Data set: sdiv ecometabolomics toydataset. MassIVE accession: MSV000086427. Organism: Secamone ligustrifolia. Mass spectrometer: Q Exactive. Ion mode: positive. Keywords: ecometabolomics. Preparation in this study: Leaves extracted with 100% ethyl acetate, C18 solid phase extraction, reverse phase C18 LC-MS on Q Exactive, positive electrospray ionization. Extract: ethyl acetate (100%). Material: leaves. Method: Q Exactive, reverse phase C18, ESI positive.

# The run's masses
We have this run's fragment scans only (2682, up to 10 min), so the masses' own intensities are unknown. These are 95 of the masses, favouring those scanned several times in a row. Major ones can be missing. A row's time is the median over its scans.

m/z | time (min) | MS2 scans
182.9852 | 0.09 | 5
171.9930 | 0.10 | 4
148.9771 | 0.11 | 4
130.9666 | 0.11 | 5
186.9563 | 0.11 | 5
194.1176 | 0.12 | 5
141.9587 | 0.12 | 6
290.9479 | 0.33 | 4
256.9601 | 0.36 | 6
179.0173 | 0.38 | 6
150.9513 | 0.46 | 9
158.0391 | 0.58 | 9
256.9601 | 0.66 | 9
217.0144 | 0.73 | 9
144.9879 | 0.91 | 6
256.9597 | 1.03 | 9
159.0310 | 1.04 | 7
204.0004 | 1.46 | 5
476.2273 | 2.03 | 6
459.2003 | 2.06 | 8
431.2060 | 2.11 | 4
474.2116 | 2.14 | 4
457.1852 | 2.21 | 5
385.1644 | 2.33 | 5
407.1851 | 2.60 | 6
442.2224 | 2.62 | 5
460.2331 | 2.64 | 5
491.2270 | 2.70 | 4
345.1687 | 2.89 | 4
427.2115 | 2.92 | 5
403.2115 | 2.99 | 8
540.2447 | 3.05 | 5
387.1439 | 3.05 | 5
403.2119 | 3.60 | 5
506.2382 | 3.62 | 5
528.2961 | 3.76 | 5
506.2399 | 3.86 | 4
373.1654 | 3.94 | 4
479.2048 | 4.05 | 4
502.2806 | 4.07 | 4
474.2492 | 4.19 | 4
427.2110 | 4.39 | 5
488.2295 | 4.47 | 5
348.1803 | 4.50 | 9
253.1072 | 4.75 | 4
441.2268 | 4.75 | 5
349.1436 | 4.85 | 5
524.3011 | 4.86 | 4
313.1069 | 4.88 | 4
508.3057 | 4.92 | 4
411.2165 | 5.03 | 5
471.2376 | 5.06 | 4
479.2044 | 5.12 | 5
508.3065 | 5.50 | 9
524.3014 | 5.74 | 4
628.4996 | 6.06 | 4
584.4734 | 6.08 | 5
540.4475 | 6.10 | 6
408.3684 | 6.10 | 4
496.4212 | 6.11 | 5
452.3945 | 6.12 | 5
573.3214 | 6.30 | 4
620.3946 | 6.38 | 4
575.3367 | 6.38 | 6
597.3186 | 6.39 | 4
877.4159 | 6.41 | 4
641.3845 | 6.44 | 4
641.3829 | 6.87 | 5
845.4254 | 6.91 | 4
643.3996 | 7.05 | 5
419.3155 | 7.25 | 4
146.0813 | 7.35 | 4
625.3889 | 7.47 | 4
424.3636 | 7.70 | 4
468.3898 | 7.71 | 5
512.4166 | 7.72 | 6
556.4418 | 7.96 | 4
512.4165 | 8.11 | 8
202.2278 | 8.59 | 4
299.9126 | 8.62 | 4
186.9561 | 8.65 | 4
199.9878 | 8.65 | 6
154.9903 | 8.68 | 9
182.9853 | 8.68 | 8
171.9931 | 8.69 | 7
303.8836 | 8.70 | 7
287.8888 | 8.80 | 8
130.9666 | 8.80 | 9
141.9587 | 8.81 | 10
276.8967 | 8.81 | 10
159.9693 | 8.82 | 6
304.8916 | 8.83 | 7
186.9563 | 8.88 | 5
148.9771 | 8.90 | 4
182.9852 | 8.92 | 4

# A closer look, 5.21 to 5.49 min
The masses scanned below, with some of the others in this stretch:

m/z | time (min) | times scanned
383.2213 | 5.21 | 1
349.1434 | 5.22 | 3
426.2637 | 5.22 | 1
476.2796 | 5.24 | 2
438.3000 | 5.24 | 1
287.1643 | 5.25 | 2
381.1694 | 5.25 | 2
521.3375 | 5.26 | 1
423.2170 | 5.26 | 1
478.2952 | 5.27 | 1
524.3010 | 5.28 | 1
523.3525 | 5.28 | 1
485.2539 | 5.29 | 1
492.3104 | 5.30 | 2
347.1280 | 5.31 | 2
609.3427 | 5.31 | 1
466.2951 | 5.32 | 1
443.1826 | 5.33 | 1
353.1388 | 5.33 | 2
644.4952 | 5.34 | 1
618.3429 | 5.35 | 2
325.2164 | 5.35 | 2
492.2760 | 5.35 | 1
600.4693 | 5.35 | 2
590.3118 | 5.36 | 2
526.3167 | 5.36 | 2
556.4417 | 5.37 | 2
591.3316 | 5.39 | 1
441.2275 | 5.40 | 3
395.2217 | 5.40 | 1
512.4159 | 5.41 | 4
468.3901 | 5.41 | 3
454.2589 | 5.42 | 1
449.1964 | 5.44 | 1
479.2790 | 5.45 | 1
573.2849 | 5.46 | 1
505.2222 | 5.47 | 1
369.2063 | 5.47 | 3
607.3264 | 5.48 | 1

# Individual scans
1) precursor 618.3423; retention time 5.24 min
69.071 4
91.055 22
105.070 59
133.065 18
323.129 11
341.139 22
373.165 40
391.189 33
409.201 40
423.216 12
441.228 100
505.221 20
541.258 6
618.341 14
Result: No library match. Ranked ion formulas (unconfirmed): C30H53NO10P+ 0.12. Low-mass fragments fit 105.070 C8H9+, 91.055 C7H7+.

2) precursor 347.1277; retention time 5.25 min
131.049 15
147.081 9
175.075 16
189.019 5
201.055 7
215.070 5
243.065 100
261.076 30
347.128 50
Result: Likely formula C22H18O4 ([M+H]+, ion C22H19O4+). Confidence 0.95.
Peak assignments:
347.128 precursor
243.065 C14H11O4+
201.055 C12H9O3+
175.075 C11H11O2+
147.081 C10H11O+
131.049 C9H7O+

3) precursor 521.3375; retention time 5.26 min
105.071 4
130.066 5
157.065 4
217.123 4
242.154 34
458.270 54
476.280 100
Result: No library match. Ranked ion formulas (unconfirmed): C32H45N2O4+ 0.49.

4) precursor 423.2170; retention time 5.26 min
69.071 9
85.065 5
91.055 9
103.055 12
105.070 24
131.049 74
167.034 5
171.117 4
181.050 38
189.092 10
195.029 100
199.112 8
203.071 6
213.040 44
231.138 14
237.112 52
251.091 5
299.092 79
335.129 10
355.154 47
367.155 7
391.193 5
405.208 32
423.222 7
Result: The ion is C26H31O5+. Confidence 0.99.
Peak assignments:
423.222 precursor
405.208 C26H29O4+
391.193 C25H27O4+
367.155 C22H23O5+
335.129 C21H19O4+
299.092 C17H15O5+
237.112 C13H17O4+
231.138 C15H19O2+
203.071 C12H11O3+
199.112 C14H15O+
195.029 C9H7O5+
189.092 C12H13O2+
181.050 C9H9O4+
171.117 C13H15+
167.034 C8H7O4+
131.049 C9H7O+
105.070 C8H9+
103.055 C8H7+
91.055 C7H7+
85.065 C5H9O+
69.071 C5H9+

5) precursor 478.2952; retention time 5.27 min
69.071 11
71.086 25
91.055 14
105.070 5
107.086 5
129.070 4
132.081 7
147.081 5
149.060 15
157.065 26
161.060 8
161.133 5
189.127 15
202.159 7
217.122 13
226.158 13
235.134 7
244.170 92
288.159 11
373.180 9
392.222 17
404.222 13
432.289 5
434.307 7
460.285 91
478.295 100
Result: Tentative composition C30H40NO4+. Confidence 0.77.
Peak assignments:
478.295 precursor
460.285 C30H38NO3+
434.307 C29H40NO2+
404.222 C26H30NO3+
288.159 C17H22NO3+
235.134 C14H19O3+
217.122 C14H17O2+
202.159 C14H20N+
189.127 C13H17O+
161.133 C12H17+
161.060 C10H9O2+
157.065 C11H9O+
149.060 C9H9O2+
147.081 C10H11O+
132.081 C9H10N+
129.070 C10H9+
107.086 C8H11+
105.070 C8H9+
91.055 C7H7+
71.086 C5H11+
69.071 C5H9+

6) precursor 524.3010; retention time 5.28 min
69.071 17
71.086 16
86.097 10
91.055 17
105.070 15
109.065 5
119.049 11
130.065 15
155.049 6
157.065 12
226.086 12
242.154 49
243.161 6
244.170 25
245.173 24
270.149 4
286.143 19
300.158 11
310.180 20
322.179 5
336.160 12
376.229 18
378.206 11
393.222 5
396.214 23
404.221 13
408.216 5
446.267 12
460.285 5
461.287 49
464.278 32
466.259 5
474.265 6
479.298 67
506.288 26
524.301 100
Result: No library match. Formula: undetermined. Low-mass fragments fit 130.065 C9H8N+, 109.065 C7H9O+, 105.070 C8H9+, 91.055 C7H7+, 86.097 C5H12N+, 71.086 C5H11+, 69.071 C5H9+.

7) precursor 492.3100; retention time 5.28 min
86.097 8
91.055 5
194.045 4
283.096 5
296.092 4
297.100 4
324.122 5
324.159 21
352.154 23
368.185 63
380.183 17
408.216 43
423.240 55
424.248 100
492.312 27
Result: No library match. Ranked ion formulas (unconfirmed): C24H47NO7P+ 0.19. Low-mass fragments fit 91.055 C7H7+, 86.097 C5H12N+.

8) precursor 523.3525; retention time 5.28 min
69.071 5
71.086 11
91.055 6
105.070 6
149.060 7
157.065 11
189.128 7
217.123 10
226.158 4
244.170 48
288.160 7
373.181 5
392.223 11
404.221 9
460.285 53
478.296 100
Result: Tentative composition C32H47N2O4+. Confidence 0.57.
Peak assignments:
478.296 C30H40NO4+
460.285 C30H38NO3+
392.223 C25H30NO3+
288.160 C17H22NO3+
244.170 C16H22NO+
217.123 C14H17O2+
189.128 C13H17O+
157.065 C11H9O+
149.060 C9H9O2+
105.070 C8H9+
91.055 C7H7+
71.086 C5H11+
69.071 C5H9+

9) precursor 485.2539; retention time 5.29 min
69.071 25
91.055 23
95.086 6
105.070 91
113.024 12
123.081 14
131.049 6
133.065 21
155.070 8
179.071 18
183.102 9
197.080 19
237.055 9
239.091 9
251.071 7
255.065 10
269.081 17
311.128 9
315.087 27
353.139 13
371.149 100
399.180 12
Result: Tentative composition C28H37O7+. Confidence 0.55.
Peak assignments:
371.149 C21H23O6+
353.139 C21H21O5+
315.087 C17H15O6+
311.128 C19H19O4+
269.081 C16H13O4+
255.065 C15H11O4+
251.071 C16H11O3+
237.055 C15H9O3+
183.102 C10H15O3+
179.071 C10H11O3+
155.070 C8H11O3+
133.065 C9H9O+
131.049 C9H7O+
123.081 C8H11O+
113.024 C5H5O3+
105.070 C8H9+
95.086 C7H11+
91.055 C7H7+
69.071 C5H9+

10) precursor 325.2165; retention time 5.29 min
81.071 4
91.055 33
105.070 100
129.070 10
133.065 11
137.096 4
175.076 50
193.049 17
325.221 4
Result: The ion is C22H29O2+. Confidence 0.99.
Peak assignments:
325.221 precursor
175.076 C11H11O2+
137.096 C9H13O+
133.065 C9H9O+
129.070 C10H9+
105.070 C8H9+
91.055 C7H7+
81.071 C6H9+

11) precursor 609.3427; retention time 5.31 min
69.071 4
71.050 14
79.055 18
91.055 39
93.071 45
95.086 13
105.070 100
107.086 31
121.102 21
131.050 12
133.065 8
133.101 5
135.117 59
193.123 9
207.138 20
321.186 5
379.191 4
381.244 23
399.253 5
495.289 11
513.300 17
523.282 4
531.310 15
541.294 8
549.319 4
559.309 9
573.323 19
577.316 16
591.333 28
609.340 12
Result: Tentative composition C36H49O8+. Confidence 0.89.
Peak assignments:
609.340 precursor
591.333 C36H47O7+
577.316 C35H45O7+
573.323 C36H45O6+
559.309 C35H43O6+
513.300 C34H41O4+
399.253 C25H35O4+
381.244 C25H33O3+
379.191 C24H27O4+
321.186 C22H25O2+
193.123 C12H17O2+
135.117 C10H15+
133.101 C10H13+
133.065 C9H9O+
131.050 C9H7O+
121.102 C9H13+
107.086 C8H11+
105.070 C8H9+
95.086 C7H11+
93.071 C7H9+
91.055 C7H7+
79.055 C6H7+
71.050 C4H7O+
69.071 C5H9+

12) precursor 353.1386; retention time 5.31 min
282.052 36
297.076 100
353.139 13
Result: The ion is C21H21O5+. Confidence 0.98.
Peak assignments:
353.139 precursor
297.076 C17H13O5+
282.052 C16H10O5+•

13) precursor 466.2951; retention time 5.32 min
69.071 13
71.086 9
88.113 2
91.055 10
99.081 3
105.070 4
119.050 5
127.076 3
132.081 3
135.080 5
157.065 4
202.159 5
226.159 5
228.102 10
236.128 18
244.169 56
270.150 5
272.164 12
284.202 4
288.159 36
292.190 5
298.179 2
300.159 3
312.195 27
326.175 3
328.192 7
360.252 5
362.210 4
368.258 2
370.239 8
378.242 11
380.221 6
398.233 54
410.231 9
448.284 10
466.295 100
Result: Tentative composition C29H40NO4+.

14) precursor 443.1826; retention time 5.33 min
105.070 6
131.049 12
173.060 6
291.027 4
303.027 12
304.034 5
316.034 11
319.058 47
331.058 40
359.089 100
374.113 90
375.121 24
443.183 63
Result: Tentative composition C26H28NaO5+. Confidence 0.57.
Peak assignments:
443.183 precursor
375.121 C21H20NaO5+
374.113 C21H19NaO5+•
359.089 C20H16NaO5+
331.058 C18H12NaO5+
319.058 C17H12NaO5+
291.027 C15H8NaO5+
173.060 C11H9O2+
131.049 C9H7O+
105.070 C8H9+

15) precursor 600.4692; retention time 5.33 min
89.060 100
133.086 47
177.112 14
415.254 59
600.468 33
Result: [M+NH4]+ of C30H62O10; probably Polidocanol, CCCCCCCCCCCCOCCOCCOCCOCCOCCOCCOCCOCCOCCO or a near isomer. Confidence 0.84. Class: Organooxygen compounds.
Peak assignments:
600.468 precursor
177.112 C8H17O4+
133.086 C6H13O3+
89.060 C4H9O2+

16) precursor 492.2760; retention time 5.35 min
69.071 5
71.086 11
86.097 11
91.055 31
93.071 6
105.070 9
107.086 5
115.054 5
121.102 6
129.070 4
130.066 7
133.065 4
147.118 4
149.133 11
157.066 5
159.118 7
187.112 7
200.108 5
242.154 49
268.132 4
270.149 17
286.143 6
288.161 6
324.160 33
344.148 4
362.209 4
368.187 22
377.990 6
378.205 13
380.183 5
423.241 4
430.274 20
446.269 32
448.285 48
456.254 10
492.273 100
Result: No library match. Ranked ion formulas (unconfirmed): C30H38NO5+ 0.22. Low-mass fragments fit 159.118 C12H15+, 149.133 C11H17+, 147.118 C11H15+, 130.066 C9H8N+, 129.070 C10H9+, 121.102 C9H13+, 115.054 C9H7+, 107.086 C8H11+, 105.070 C8H9+, 93.071 C7H9+, 91.055 C7H7+, 86.097 C5H12N+, 71.086 C5H11+, 69.071 C5H9+.

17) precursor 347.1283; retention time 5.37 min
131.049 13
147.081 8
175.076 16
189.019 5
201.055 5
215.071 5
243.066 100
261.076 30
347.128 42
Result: Likely formula C22H18O4 ([M+H]+, ion C22H19O4+). Confidence 0.95.
Peak assignments:
347.128 precursor
243.066 C14H11O4+
215.071 C13H11O3+
201.055 C12H9O3+
175.076 C11H11O2+
147.081 C10H11O+
131.049 C9H7O+

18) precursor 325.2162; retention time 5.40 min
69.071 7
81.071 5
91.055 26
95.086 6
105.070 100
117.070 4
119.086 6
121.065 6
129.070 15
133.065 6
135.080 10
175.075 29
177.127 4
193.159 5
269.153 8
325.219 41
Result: The ion is C22H29O2+. Confidence 0.99.
Peak assignments:
325.219 precursor
193.159 C13H21O+
177.127 C12H17O+
175.075 C11H11O2+
135.080 C9H11O+
133.065 C9H9O+
129.070 C10H9+
121.065 C8H9O+
119.086 C9H11+
117.070 C9H9+
105.070 C8H9+
95.086 C7H11+
91.055 C7H7+
81.071 C6H9+
69.071 C5H9+

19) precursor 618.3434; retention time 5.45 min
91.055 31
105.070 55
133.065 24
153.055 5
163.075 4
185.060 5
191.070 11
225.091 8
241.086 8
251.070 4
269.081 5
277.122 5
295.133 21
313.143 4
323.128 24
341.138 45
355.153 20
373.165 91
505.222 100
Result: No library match. Formula: undetermined. Low-mass fragments fit 105.070 C8H9+, 91.055 C7H7+.

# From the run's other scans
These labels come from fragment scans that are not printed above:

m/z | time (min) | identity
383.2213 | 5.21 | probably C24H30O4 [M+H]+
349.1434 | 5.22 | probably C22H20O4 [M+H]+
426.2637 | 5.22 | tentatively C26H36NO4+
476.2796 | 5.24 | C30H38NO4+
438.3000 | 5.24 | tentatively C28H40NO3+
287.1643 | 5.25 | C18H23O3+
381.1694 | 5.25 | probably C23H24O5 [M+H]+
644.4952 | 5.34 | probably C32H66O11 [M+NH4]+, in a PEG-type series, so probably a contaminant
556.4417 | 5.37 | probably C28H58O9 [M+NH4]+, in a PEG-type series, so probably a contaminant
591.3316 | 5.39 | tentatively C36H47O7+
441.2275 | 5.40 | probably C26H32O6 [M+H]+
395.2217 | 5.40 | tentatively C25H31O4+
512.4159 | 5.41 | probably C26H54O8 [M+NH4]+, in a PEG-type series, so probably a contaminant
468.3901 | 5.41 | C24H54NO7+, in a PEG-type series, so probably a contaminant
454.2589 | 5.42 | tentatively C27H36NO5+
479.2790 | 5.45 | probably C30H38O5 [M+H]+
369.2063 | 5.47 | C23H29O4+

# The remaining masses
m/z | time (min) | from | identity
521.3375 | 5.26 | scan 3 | unknown
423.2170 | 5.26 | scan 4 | C26H31O5+
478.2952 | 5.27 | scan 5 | tentatively C30H40NO4+
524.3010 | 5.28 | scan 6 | unknown
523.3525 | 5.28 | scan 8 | tentatively C32H47N2O4+
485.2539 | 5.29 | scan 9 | tentatively C28H37O7+
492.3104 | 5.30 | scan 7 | unknown
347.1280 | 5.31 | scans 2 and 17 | probably C22H18O4 [M+H]+
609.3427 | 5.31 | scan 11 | tentatively C36H49O8+
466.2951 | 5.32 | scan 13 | tentatively C29H40NO4+
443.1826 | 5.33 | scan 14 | tentatively C26H28NaO5+
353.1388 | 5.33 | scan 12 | C21H21O5+
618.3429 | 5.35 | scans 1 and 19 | unknown
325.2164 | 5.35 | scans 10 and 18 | C22H29O2+
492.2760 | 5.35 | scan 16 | unknown
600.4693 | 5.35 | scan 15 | likely Polidocanol or an isomer, C30H62O10 [M+NH4]+, usually a lab contaminant
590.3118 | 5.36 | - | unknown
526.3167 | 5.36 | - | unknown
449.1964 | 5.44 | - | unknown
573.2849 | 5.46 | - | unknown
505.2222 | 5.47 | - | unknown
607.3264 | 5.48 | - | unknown